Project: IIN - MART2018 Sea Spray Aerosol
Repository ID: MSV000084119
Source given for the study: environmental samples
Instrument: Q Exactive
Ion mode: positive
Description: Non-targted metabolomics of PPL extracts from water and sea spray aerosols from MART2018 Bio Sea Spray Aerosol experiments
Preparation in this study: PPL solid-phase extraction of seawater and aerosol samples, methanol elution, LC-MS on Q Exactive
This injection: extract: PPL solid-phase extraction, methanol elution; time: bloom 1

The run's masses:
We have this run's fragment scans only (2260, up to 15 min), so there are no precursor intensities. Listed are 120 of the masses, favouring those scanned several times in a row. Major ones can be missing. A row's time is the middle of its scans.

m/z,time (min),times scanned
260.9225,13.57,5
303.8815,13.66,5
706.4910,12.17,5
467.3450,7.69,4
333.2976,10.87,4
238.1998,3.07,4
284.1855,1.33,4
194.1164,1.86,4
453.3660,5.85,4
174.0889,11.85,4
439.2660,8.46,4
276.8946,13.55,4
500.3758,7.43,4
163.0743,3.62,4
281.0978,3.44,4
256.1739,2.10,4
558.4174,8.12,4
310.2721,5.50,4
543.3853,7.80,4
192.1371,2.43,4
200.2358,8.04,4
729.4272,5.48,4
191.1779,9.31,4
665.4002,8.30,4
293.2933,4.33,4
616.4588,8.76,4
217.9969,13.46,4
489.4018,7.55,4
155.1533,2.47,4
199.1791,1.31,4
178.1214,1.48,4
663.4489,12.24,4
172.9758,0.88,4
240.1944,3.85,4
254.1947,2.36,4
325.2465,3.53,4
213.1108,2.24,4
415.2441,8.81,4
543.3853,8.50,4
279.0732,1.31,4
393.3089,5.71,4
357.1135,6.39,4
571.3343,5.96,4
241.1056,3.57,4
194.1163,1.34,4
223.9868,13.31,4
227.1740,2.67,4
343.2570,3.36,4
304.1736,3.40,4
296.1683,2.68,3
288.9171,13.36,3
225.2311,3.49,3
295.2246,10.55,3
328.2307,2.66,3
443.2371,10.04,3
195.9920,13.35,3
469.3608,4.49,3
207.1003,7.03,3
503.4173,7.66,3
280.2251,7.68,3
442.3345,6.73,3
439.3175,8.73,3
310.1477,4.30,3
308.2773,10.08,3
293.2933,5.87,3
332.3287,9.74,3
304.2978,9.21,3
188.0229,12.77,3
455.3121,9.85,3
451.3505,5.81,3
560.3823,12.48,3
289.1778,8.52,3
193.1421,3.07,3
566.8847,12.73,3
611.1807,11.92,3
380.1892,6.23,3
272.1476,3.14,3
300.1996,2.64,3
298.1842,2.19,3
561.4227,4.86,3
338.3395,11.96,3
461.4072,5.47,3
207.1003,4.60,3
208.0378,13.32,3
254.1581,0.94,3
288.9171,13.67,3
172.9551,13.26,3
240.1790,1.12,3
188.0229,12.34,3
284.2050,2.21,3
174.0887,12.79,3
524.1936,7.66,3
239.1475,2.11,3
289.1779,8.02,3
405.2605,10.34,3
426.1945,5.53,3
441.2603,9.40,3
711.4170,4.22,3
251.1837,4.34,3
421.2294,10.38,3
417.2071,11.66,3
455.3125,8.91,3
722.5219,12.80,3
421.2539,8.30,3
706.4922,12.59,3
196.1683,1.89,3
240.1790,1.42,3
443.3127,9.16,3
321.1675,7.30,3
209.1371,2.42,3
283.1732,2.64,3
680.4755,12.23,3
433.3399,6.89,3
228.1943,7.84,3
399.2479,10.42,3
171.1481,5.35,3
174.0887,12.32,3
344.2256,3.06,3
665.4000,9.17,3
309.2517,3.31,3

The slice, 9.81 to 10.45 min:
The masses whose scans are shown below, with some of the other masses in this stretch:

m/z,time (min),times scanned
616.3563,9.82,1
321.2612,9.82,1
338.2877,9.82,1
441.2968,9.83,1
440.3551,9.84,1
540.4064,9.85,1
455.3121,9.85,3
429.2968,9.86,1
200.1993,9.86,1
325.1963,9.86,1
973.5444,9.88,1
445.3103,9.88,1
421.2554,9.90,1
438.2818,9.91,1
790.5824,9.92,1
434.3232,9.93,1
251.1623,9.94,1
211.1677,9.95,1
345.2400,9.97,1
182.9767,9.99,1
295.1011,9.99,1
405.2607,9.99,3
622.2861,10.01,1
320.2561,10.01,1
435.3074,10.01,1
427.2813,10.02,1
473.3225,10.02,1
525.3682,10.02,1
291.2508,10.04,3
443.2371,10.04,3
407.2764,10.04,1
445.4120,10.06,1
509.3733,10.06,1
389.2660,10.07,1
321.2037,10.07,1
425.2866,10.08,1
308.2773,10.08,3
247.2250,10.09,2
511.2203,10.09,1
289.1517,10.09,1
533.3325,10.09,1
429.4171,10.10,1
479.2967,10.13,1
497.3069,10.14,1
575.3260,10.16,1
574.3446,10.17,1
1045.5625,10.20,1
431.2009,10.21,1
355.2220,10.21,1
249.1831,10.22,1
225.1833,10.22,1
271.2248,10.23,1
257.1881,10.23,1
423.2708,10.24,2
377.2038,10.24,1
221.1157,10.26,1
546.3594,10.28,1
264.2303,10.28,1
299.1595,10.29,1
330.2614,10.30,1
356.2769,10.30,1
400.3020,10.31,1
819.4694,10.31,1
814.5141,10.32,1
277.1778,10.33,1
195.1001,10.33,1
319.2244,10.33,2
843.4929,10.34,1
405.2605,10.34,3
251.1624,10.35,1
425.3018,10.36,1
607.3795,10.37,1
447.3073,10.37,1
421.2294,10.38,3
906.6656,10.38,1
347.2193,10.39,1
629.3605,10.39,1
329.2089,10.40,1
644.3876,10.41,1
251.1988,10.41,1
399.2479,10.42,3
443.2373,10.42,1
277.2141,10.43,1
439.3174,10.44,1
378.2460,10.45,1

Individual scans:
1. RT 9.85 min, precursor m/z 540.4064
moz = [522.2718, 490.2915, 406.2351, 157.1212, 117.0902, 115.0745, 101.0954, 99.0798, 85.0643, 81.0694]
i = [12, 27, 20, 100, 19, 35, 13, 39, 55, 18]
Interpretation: Likely formula C27H54O9 ([M+NH4]+, ion C27H58NO9+). Confidence 0.87.
Chance of each structure for C27H54O9 [M+NH4]+:
- 20% C=CCOCC(C)OCC(C)OCC(C)OCC(C)OCC(C)OCC(C)OCC(C)OCC(C)O (in silico)
- 80% none of these
Peak assignments:
- 157.1212 C9H17O2+
- 117.0902 C6H13O2+
- 115.0745 C6H11O2+
- 101.0954 C6H13O+
- 99.0798 C6H11O+
- 85.0643 C5H9O+
- 81.0694 C6H9+

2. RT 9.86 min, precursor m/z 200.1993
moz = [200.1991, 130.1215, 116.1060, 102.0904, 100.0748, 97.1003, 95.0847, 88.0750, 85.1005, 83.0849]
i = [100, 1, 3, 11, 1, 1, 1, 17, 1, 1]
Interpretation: [M+H]+ of C12H25NO; probably Dodecanamide, CCCCCCCCCCCC(N)=O or a near isomer. Confidence 0.82.
Peak assignments:
- 200.1991 C12H26NO+ precursor
- 130.1215 C7H16NO+ (C5H10 lost)
- 116.1060 C6H14NO+ (C6H12 lost)
- 102.0904 C5H12NO+ (C7H14 lost)
- 100.0748 C5H10NO+
- 88.0750 C4H10NO+
- 83.0849 C6H11+

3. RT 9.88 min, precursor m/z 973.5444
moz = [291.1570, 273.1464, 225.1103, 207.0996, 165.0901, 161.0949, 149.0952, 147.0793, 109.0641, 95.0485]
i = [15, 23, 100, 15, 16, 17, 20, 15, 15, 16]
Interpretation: By mass alone: 165.0901 C10H13O2+, 149.0952 C10H13O+, 109.0641 C7H9O+, 95.0485 C6H7O+.

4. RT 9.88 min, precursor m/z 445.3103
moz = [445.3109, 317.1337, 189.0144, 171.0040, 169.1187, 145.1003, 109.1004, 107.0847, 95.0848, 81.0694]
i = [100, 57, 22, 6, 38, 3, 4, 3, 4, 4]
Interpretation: By mass alone: 109.1004 C8H13+, 95.0848 C7H11+, 81.0694 C6H9+.

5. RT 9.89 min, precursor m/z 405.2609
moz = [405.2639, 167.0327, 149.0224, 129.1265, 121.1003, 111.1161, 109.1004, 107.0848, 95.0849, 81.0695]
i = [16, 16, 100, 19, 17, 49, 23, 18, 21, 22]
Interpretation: The ion is C24H37O5+. Confidence 0.99.
Peak assignments:
- 405.2639 C24H37O5+ precursor
- 167.0327 C8H7O4+
- 149.0224 C8H5O3+
- 129.1265 C8H17O+
- 121.1003 C9H13+
- 111.1161 C8H15+
- 109.1004 C8H13+
- 107.0848 C8H11+
- 95.0849 C7H11+
- 81.0695 C6H9+

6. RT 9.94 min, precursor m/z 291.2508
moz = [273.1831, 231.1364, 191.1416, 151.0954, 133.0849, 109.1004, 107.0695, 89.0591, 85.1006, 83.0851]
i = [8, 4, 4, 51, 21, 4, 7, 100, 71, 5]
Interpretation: Likely formula C16H34O4 ([M+H]+, ion C16H35O4+). Confidence 0.97.
Peak assignments:
- 151.0954 C6H15O4+
- 107.0695 C4H11O3+
- 85.1006 C6H13+
- 83.0851 C6H11+

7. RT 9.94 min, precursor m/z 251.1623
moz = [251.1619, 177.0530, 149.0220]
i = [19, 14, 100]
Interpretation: The ion is C15H23O3+. This scan alone may not settle the call. Some main peaks are unassigned, so the spectrum may be mixed.

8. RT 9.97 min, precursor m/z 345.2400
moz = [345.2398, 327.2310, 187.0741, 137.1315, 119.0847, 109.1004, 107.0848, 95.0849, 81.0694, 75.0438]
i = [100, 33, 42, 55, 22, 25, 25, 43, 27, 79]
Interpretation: The ion is C22H33O3+. Confidence 0.99.
Peak assignments:
- 345.2398 C22H33O3+ precursor
- 187.0741 C12H11O2+
- 137.1315 C10H17+
- 119.0847 C9H11+
- 109.1004 C8H13+
- 107.0848 C8H11+
- 95.0849 C7H11+
- 81.0694 C6H9+
- 75.0438 C3H7O2+

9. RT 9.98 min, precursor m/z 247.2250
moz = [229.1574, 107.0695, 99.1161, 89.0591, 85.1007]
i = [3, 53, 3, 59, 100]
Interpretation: [M+H]+ of C14H30O3; a weak lead is 2-(2-decoxyethoxy)ethanol, CCCCCCCCCCOCCOCCO or something close to it. Confidence 0.59.
Peak assignments:
- 107.0695 C4H11O3+
- 85.1007 C6H13+

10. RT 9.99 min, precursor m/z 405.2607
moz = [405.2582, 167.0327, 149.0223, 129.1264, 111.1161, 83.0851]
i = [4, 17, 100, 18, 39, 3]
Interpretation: The ion is C24H37O5+. Confidence 0.99.
Peak assignments:
- 405.2582 C24H37O5+ precursor
- 167.0327 C8H7O4+
- 149.0223 C8H5O3+
- 129.1264 C8H17O+
- 111.1161 C8H15+

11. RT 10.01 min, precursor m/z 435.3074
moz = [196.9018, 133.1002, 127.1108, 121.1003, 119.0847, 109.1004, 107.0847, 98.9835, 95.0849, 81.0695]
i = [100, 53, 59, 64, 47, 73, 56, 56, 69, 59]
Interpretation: Ion formula probably C26H43O5+. Confidence 0.79.
Peak assignments:
- 133.1002 C10H13+
- 127.1108 C8H15O+
- 121.1003 C9H13+
- 119.0847 C9H11+
- 109.1004 C8H13+
- 107.0847 C8H11+
- 95.0849 C7H11+
- 81.0695 C6H9+

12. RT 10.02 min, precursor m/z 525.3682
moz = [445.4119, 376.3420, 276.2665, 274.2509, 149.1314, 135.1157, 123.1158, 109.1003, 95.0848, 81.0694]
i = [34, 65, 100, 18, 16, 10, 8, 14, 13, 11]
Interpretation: Mass differences fit SO3 to 445.4119. Candidate ion formulas, none certain: C29H53N2O4S+ 0.84. Assuming C29H53N2O4S+: assigned product ions: 445.4119 C29H53N2O+, 276.2665 C19H34N+, 274.2509 C19H32N+, 149.1314 C11H17+, 135.1157 C10H15+, 123.1158 C9H15+, 109.1003 C8H13+, 95.0848 C7H11+, 81.0694 C6H9+.

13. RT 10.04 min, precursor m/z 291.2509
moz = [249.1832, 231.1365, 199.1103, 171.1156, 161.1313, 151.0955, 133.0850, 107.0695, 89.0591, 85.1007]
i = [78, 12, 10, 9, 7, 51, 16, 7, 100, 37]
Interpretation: Likely formula C16H34O4 ([M+H]+, ion C16H35O4+). This scan alone may not settle the call. Confidence 0.90.
Chance of each structure for C16H34O4 [M+H]+:
- 22% 2-[2-(2-decoxyethoxy)ethoxy]ethanol, CCCCCCCCCCOCCOCCOCCO
- 3% 2-[2-[2-(8-methylnonoxy)ethoxy]ethoxy]ethanol, CC(C)CCCCCCCOCCOCCOCCO
- 75% none of these
Peak assignments:
- 151.0955 C6H15O4+
- 107.0695 C4H11O3+
- 85.1007 C6H13+

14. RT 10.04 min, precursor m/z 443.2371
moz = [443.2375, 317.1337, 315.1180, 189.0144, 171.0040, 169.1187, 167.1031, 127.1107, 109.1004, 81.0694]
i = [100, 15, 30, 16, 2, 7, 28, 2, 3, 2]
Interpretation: Likely formula C24H36O6 ([M+Na]+, ion C24H36NaO6+). Confidence 0.98.
Peak assignments:
- 443.2375 C24H36NaO6+ precursor
- 317.1337 C16H22NaO5+
- 315.1180 C16H20NaO5+
- 189.0144 C8H6NaO4+
- 169.1187 C8H18NaO2+
- 167.1031 C8H16NaO2+
- 127.1107 C8H15O+
- 109.1004 C8H13+
- 81.0694 C6H9+

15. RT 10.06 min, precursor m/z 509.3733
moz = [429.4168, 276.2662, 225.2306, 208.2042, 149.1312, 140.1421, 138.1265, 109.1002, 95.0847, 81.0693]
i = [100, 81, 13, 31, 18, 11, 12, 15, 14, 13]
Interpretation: Likely formula C29H52N2O3S ([M+H]+, ion C29H53N2O3S+). Confidence 0.77.
Peak assignments:
- 429.4168 C29H53N2+ (SO3 lost)
- 276.2662 C19H34N+
- 225.2306 C14H29N2+
- 208.2042 C14H26N+
- 149.1312 C11H17+
- 140.1421 C9H18N+
- 138.1265 C9H16N+
- 109.1002 C8H13+
- 95.0847 C7H11+
- 81.0693 C6H9+

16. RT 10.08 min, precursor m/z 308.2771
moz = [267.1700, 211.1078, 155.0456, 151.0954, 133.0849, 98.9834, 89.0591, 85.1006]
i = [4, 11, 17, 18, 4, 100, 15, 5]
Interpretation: Comes out with scan 6, and together they fit one molecule, C16H34O4, as [M+H]+ there and [M+NH4]+ here. That would make the ion C16H38NO4+.

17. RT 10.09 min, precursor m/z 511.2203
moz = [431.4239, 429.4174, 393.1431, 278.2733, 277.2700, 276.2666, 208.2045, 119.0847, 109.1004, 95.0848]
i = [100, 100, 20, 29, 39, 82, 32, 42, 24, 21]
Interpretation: Ion formula probably C29H36O6P+. This scan alone may not settle the call. Some main peaks are unassigned, so the spectrum may be mixed.

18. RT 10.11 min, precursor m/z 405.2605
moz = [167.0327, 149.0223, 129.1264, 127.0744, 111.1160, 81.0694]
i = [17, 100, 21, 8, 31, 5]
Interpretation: The ion is C24H37O5+. Confidence 0.99.
Peak assignments:
- 167.0327 C8H7O4+
- 149.0223 C8H5O3+
- 129.1264 C8H17O+
- 127.0744 C7H11O2+
- 111.1160 C8H15+
- 81.0694 C6H9+

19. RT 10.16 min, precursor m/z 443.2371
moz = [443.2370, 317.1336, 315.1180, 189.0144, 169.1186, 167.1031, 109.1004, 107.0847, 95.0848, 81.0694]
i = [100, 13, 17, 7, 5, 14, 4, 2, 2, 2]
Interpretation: Likely formula C24H36O6 ([M+Na]+, ion C24H36NaO6+). Confidence 0.99.
Peak assignments:
- 443.2370 C24H36NaO6+ precursor
- 317.1336 C16H22NaO5+
- 315.1180 C16H20NaO5+
- 189.0144 C8H6NaO4+
- 169.1186 C8H18NaO2+
- 167.1031 C8H16NaO2+
- 109.1004 C8H13+
- 107.0847 C8H11+
- 95.0848 C7H11+
- 81.0694 C6H9+

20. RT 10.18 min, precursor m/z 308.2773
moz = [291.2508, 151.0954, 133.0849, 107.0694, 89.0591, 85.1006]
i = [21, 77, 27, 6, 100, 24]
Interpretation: This mass peaks at the same time as that of scan 6, and together they fit one molecule, C16H34O4, as [M+H]+ there and [M+NH4]+ here. [M+NH4]+ of C16H34O4; a weak lead is 2-[2-(2-decoxyethoxy)ethoxy]ethanol, CCCCCCCCCCOCCOCCOCCO or something close to it. Confidence 0.56.
Peak assignments:
- 291.2508 C16H35O4+ (NH3 lost)
- 151.0954 C6H15O4+
- 107.0694 C4H11O3+
- 85.1006 C6H13+

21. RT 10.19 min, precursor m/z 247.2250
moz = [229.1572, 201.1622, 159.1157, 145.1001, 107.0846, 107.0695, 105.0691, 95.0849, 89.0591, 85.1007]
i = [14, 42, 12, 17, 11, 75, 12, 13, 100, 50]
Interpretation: Likely formula C14H30O3 ([M+H]+, ion C14H31O3+). Confidence 0.97.
Chance of each structure for C14H30O3 [M+H]+:
- 37% 2-(2-decoxyethoxy)ethanol, CCCCCCCCCCOCCOCCO
- 63% none of these
Peak assignments:
- 107.0846 C8H11+
- 107.0695 C4H11O3+
- 95.0849 C7H11+
- 85.1007 C6H13+

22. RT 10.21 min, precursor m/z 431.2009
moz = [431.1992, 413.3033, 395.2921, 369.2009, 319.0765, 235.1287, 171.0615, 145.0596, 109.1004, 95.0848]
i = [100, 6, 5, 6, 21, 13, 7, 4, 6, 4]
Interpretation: Likely formula C22H32O7 ([M+Na]+, ion C22H32NaO7+). Confidence 0.99.
Peak assignments:
- 431.1992 C22H32NaO7+ precursor
- 369.2009 C21H30NaO4+ (CH2O3 lost)
- 319.0765 C14H16NaO7+
- 235.1287 C12H20NaO3+
- 171.0615 C6H12NaO4+
- 109.1004 C8H13+
- 95.0848 C7H11+

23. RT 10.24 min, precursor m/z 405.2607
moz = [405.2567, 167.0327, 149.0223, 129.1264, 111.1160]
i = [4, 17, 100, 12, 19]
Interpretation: The ion is C24H37O5+. Confidence 0.99.
Peak assignments:
- 405.2567 C24H37O5+ precursor
- 167.0327 C8H7O4+
- 149.0223 C8H5O3+
- 129.1264 C8H17O+
- 111.1160 C8H15+

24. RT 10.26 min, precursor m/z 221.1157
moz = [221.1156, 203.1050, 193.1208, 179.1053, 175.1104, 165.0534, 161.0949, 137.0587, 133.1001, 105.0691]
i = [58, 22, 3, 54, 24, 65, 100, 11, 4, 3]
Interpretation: The ion is C13H17O3+. Confidence 1.00.
Peak assignments:
- 221.1156 C13H17O3+ precursor
- 203.1050 C13H15O2+ (H2O lost)
- 179.1053 C11H15O2+ (C2H2O lost)
- 175.1104 C12H15O+ (CH2O2 lost)
- 165.0534 C9H9O3+ (C4H8 lost)
- 161.0949 C11H13O+ (C2H4O2 lost)
- 137.0587 C8H9O2+ (C5H8O lost)
- 133.1001 C10H13+ (C3H4O3 lost)

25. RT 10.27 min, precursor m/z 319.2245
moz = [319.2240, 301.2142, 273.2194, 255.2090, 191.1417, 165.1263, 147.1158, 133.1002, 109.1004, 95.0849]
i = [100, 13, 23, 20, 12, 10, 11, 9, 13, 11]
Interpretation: The ion is C20H31O3+. Confidence 1.00. Class: Prenol lipids.
Peak assignments:
- 319.2240 C20H31O3+ precursor
- 301.2142 C20H29O2+ (H2O lost)
- 273.2194 C19H29O+ (CH2O2 lost)
- 255.2090 C19H27+ (CH2O2 + H2O lost)
- 191.1417 C13H19O+
- 165.1263 C11H17O+
- 147.1158 C11H15+
- 133.1002 C10H13+
- 109.1004 C8H13+
- 95.0849 C7H11+

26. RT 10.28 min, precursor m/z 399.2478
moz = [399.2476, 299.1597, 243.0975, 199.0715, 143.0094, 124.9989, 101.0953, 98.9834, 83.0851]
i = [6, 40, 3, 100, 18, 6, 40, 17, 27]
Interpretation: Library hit: Tri(butoxyethyl)phosphate; C18H39O7P; [M+H]+; CCCCOCCOP(=O)(OCCOCCCC)OCCOCCCC. Isomers are not excluded.
Peak assignments:
- 399.2476 C18H40O7P+ precursor
- 299.1597 C12H28O6P+ (piece *OP(=O)(OCCOCCCC)OCCOCCCC)
- 243.0975 C8H20O6P+
- 199.0715 C6H16O5P+
- 143.0094 C2H8O5P+
- 124.9989 C2H6O4P+
- 101.0953 C6H13O+ (piece *CCOCCCC)
- 98.9834 H4O4P+
- 83.0851 C6H11+

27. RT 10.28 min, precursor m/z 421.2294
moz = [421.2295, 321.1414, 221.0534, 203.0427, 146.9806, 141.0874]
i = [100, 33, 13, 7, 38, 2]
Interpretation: Appears at about the same time as scan 26, and together they fit one molecule, C18H39O7P, as [M+H]+ there and [M+Na]+ here. So this ion is probably C18H39NaO7P+.
Peak assignments:
- 421.2295 C18H39NaO7P+ precursor
- 321.1414 C12H27NaO6P+
- 221.0534 C6H15NaO5P+
- 203.0427 C6H13NaO4P+
- 146.9806 C2H5NaO4P+
- 141.0874 C6H14NaO2+

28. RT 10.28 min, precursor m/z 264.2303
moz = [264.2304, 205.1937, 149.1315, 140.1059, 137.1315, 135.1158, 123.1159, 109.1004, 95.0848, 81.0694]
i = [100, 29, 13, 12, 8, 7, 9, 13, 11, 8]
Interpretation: Likely formula C17H29NO ([M+H]+, ion C17H30NO+). Confidence 0.92. Class: Prenol lipids.
Chance of each structure for C17H29NO [M+H]+:
- 41% N-[(2E,6E)-3,7,11-trimethyldodeca-2,6,10-trienyl]acetamide, CC(=O)NCC=C(C)CCC=C(C)CCC=C(C)C
- 59% none of these
Peak assignments:
- 264.2304 C17H30NO+ precursor
- 205.1937 C15H25+ (C2H5NO lost)
- 149.1315 C11H17+
- 140.1059 C8H14NO+
- 137.1315 C10H17+
- 135.1158 C10H15+
- 123.1159 C9H15+
- 109.1004 C8H13+
- 95.0848 C7H11+
- 81.0694 C6H9+

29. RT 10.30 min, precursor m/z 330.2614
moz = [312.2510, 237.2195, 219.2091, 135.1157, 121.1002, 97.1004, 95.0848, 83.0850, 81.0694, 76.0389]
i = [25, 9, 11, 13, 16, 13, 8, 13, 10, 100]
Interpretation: 3-hydroxyhexadecanoyl glycine, C18H35NO4, [M+H]+, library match (level 2). SMILES CCCCCCCCCCCCCC(O)CC(=O)NCC(=O)O Branching and double-bond position are not determined by this spectrum.
Peak assignments:
- 312.2510 C18H34NO3+ (H2O lost)
- 237.2195 C16H29O+ (C2H7NO3 lost)
- 219.2091 C16H27+
- 135.1157 C10H15+
- 121.1002 C9H13+
- 97.1004 C7H13+
- 95.0848 C7H11+
- 83.0850 C6H11+
- 81.0694 C6H9+
- 76.0389 C2H6NO2+

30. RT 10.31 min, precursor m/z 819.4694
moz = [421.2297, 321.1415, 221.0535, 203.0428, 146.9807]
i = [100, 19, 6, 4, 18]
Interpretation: The ion is C36H78NaO14P2+. Confidence 0.99.
Peak assignments:
- 421.2297 C18H39NaO7P+
- 321.1415 C12H27NaO6P+
- 221.0535 C6H15NaO5P+

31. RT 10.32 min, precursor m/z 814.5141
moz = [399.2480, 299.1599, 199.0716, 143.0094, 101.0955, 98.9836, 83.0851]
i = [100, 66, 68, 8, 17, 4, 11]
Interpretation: [2M+NH4]+ of C18H39O7P, probably Tri(butoxyethyl)phosphate, CCCCOCCOP(=O)(OCCOCCCC)OCCOCCCC. This ion alone may not settle the call. Confidence 0.75.
Peak assignments:
- 399.2480 C18H40O7P+
- 299.1599 C12H28O6P+ (piece *OP(=O)(OCCOCCCC)OCCOCCCC)
- 199.0716 C6H16O5P+
- 143.0094 C2H8O5P+
- 101.0955 C6H13O+ (piece *CCOCCCC)
- 83.0851 C6H11+

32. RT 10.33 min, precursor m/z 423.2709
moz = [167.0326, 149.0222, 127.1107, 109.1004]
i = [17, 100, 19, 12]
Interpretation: Ion formula probably C24H39O6+. Confidence 0.68.
Peak assignments:
- 167.0326 C8H7O4+
- 149.0222 C8H5O3+
- 127.1107 C8H15O+
- 109.1004 C8H13+

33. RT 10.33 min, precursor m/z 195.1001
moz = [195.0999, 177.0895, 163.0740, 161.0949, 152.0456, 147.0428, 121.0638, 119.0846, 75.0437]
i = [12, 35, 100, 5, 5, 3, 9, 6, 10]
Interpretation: The ion is C11H15O3+. Confidence 1.00.
Peak assignments:
- 195.0999 C11H15O3+ precursor
- 177.0895 C11H13O2+ (H2O lost)
- 163.0740 C10H11O2+ (CH4O lost)
- 121.0638 C8H9O+ (C3H6O2 lost)
- 119.0846 C9H11+ (C2H4O3 lost)
- 75.0437 C3H7O2+

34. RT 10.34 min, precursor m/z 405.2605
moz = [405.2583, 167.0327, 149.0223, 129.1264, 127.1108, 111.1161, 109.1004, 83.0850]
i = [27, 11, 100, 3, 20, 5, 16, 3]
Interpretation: Likely formula C24H36O5 ([M+H]+, ion C24H37O5+). This scan alone may not settle the call. Confidence 0.87.
Chance of each structure for C24H36O5 [M+H]+:
- 6% 2-O-octanoyl 1-O-octyl benzene-1,2-dicarboxylate, CCCCCCCCOC(=O)c1ccccc1C(=O)OC(=O)CCCCCCC
- 4% CCCCC(CC)COC(=O)c1ccccc1C(=O)OCC(CC)CCC(C)=O (in silico)
- 90% none of these
Peak assignments:
- 405.2583 C24H37O5+ precursor
- 167.0327 C8H7O4+
- 149.0223 C8H5O3+
- 127.1108 C8H15O+
- 111.1161 C8H15+
- 109.1004 C8H13+

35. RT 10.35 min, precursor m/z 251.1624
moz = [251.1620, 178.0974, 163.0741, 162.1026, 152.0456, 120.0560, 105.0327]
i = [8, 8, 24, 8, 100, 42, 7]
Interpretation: The ion is C15H23O3+. Confidence 0.96.
Peak assignments:
- 251.1620 C15H23O3+ precursor
- 163.0741 C10H11O2+ (C5H12O lost)
- 152.0456 C8H8O3+•
- 120.0560 C8H8O+•
- 105.0327 C7H5O+

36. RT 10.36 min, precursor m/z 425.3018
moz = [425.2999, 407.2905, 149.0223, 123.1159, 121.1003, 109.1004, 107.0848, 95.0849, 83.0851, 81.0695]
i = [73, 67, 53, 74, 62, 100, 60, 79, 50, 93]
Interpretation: The ion is C28H41O3+. Confidence 1.00.
Peak assignments:
- 425.2999 C28H41O3+ precursor
- 407.2905 C28H39O2+ (H2O lost)
- 149.0223 C8H5O3+
- 123.1159 C9H15+
- 121.1003 C9H13+
- 109.1004 C8H13+
- 107.0848 C8H11+
- 95.0849 C7H11+
- 83.0851 C6H11+
- 81.0695 C6H9+

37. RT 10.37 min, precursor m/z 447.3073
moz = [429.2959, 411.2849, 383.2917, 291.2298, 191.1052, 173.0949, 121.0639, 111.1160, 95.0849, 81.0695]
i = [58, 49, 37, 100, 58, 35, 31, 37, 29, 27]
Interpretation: The ion is C27H43O5+. Confidence 0.97.
Peak assignments:
- 429.2959 C27H41O4+ (H2O lost)
- 383.2917 C26H39O2+ (CH2O2 + H2O lost)
- 291.2298 C19H31O2+
- 191.1052 C12H15O2+
- 173.0949 C12H13O+
- 121.0639 C8H9O+
- 111.1160 C8H15+
- 95.0849 C7H11+
- 81.0695 C6H9+

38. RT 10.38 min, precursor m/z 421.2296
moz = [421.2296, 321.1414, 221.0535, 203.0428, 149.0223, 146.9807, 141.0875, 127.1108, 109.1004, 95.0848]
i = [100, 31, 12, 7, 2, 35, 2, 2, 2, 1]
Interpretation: Elutes with scan 26, and together they fit one molecule, C18H39O7P, as [M+H]+ there and [M+Na]+ here. That would make the ion C18H39NaO7P+.
Peak assignments:
- 421.2296 C18H39NaO7P+ precursor
- 321.1414 C12H27NaO6P+
- 221.0535 C6H15NaO5P+
- 203.0428 C6H13NaO4P+
- 146.9807 C2H5NaO4P+
- 141.0875 C6H14NaO2+
- 127.1108 C8H15O+
- 109.1004 C8H13+

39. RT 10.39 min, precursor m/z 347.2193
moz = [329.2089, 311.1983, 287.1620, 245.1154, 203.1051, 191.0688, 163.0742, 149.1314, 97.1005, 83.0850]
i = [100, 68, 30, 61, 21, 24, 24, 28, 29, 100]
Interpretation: The ion is C21H31O4+. Confidence 1.00.
Peak assignments:
- 329.2089 C21H29O3+ (H2O lost)
- 311.1983 C21H27O2+ (2 H2O lost)
- 287.1620 C18H23O3+ (C3H8O lost)
- 245.1154 C15H17O3+
- 203.1051 C13H15O2+
- 191.0688 C11H11O3+
- 163.0742 C10H11O2+
- 149.1314 C11H17+
- 97.1005 C7H13+
- 83.0850 C6H11+

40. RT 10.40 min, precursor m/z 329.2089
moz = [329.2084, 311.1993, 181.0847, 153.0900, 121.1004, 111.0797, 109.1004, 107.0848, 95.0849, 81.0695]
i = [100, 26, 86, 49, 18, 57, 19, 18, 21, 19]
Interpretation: The ion is C21H29O3+. Confidence 0.99.
Peak assignments:
- 329.2084 C21H29O3+ precursor
- 311.1993 C21H27O2+ (H2O lost)
- 181.0847 C10H13O3+
- 153.0900 C9H13O2+
- 121.1004 C9H13+
- 111.0797 C7H11O+
- 109.1004 C8H13+
- 107.0848 C8H11+
- 95.0849 C7H11+
- 81.0695 C6H9+

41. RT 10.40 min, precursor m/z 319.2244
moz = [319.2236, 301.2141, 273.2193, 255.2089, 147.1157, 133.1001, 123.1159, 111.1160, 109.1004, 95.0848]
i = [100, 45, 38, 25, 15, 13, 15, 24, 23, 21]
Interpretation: The ion is C20H31O3+. Confidence 1.00.
Peak assignments:
- 319.2236 C20H31O3+ precursor
- 301.2141 C20H29O2+ (H2O lost)
- 273.2193 C19H29O+ (CH2O2 lost)
- 255.2089 C19H27+ (CH2O2 + H2O lost)
- 147.1157 C11H15+
- 133.1001 C10H13+
- 123.1159 C9H15+
- 111.1160 C8H15+
- 109.1004 C8H13+
- 95.0848 C7H11+

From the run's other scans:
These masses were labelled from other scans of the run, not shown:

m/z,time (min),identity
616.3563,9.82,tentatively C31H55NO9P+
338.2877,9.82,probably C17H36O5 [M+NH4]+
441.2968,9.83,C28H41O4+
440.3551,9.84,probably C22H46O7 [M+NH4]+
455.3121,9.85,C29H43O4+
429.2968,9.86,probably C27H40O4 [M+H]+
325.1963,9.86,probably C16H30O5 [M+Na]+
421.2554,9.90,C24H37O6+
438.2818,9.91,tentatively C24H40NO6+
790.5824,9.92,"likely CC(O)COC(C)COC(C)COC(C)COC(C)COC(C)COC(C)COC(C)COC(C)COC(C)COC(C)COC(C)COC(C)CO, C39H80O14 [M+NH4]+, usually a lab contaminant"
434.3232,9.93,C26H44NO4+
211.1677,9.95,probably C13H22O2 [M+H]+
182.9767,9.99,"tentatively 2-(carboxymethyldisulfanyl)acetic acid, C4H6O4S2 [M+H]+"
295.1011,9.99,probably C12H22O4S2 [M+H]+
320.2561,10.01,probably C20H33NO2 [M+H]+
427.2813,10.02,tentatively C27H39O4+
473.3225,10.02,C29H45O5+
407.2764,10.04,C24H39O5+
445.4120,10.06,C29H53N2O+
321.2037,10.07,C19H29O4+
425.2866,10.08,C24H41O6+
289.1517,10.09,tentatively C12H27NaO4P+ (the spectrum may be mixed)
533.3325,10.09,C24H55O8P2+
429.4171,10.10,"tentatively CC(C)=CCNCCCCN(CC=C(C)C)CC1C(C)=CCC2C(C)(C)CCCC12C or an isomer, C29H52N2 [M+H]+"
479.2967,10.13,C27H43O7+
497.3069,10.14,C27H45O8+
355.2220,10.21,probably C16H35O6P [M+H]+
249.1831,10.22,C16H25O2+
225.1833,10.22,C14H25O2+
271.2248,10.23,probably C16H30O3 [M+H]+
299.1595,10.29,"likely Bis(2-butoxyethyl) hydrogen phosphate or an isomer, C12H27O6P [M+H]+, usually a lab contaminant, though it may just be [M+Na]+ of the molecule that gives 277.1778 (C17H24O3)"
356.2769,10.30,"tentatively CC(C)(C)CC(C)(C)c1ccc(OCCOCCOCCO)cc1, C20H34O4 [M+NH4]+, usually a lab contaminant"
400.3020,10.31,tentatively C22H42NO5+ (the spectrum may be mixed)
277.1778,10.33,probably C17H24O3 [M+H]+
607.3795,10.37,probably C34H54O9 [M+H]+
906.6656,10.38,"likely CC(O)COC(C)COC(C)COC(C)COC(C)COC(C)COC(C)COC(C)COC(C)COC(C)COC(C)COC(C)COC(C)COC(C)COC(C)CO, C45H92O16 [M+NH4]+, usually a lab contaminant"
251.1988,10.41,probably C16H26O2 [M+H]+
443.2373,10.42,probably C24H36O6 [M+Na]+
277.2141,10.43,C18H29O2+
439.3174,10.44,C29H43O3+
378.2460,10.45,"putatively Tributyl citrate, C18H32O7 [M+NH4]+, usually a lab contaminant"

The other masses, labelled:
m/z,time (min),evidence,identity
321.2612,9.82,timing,probably [M+H]+ of the molecule that gives 338.2877 (C17H36O5)
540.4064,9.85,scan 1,probably C27H54O9 [M+NH4]+
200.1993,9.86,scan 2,"likely Dodecanamide or an isomer, C12H25NO [M+H]+, usually a lab contaminant"
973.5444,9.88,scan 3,unassigned
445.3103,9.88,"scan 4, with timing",probably [M+Na]+ of the molecule that gives 440.3551 (C22H46O7)
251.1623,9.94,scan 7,probably C15H23O3+ (the spectrum may be mixed)
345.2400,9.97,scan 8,C22H33O3+
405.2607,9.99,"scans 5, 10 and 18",C24H37O5+
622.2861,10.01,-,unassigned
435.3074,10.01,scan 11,tentatively C26H43O5+
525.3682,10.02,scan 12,unassigned
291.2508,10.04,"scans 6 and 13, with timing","probably [M+H]+ of the molecule that gives 308.2773 (tentatively 2-[2-(2-decoxyethoxy)ethoxy]ethanol or an isomer), usually a lab contaminant"
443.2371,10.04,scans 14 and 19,probably C24H36O6 [M+Na]+
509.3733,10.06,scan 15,probably C29H52N2O3S [M+H]+
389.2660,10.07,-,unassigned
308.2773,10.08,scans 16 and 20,"tentatively 2-[2-(2-decoxyethoxy)ethoxy]ethanol or an isomer, C16H34O4 [M+NH4]+, usually a lab contaminant"
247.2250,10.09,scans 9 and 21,"tentatively 2-(2-decoxyethoxy)ethanol or an isomer, C14H30O3 [M+H]+, usually a lab contaminant"
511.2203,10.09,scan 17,tentatively C29H36O6P+ (the spectrum may be mixed)
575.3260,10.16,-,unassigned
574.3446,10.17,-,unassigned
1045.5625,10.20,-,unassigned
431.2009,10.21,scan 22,probably C22H32O7 [M+Na]+
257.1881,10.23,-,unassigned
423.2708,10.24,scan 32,tentatively C24H39O6+
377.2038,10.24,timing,probably [M+Na]+ of the molecule that gives 355.2220 (C16H35O6P)
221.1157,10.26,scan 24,C13H17O3+
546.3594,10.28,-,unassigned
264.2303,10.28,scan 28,probably C17H29NO [M+H]+
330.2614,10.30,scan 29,"putatively 3-hydroxyhexadecanoyl glycine or an isomer, C18H35NO4 [M+H]+"
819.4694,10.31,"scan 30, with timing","probably [2M+Na]+ of the molecule that gives 814.5141 (likely Tri(butoxyethyl)phosphate), usually a lab contaminant"
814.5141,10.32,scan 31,"likely Tri(butoxyethyl)phosphate, C18H39O7P [2M+NH4]+, usually a lab contaminant"
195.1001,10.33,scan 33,C11H15O3+
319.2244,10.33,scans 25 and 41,C20H31O3+
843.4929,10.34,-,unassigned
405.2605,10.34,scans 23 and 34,probably C24H36O5 [M+H]+
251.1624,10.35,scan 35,C15H23O3+
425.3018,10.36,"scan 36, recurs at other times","C28H41O3+ (perhaps background, or a peak's tail)"
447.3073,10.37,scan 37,C27H43O5+
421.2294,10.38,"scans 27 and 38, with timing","probably [M+Na]+ of the molecule that gives 399.2479 (putatively Tri(butoxyethyl)phosphate), usually a lab contaminant"
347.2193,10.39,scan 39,C21H31O4+
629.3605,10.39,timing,probably [M+Na]+ of the molecule that gives 607.3795 (C34H54O9)
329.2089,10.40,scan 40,C21H29O3+
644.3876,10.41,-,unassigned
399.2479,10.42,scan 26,"putatively Tri(butoxyethyl)phosphate, C18H39O7P [M+H]+, usually a lab contaminant"

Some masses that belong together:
- At 9.82 min, 2 masses probably come from one molecule, C17H36O5: 338.2877 [M+NH4]+ and 321.2612 [M+H]+.
- At 9.84 min, 2 masses probably come from one molecule, C22H46O7: 440.3551 [M+NH4]+ and 445.3103 [M+Na]+.
- At 10.08 min, 2 masses probably come from one molecule, tentatively 2-[2-(2-decoxyethoxy)ethoxy]ethanol or an isomer (C16H34O4), usually a lab contaminant: 308.2773 [M+NH4]+ and 291.2508 [M+H]+.
- At 10.21 min, 2 masses probably come from one molecule, C16H35O6P: 355.2220 [M+H]+ and 377.2038 [M+Na]+.
- At 10.32 min, 2 masses probably come from one molecule, likely Tri(butoxyethyl)phosphate (C18H39O7P), usually a lab contaminant: 814.5141 [2M+NH4]+ and 819.4694 [2M+Na]+.
- At 10.37 min, 2 masses probably come from one molecule, C34H54O9: 607.3795 [M+H]+ and 629.3605 [M+Na]+.
- At 10.42 min, 2 masses probably come from one molecule, putatively Tri(butoxyethyl)phosphate (C18H39O7P), usually a lab contaminant: 399.2479 [M+H]+ and 421.2294 [M+Na]+.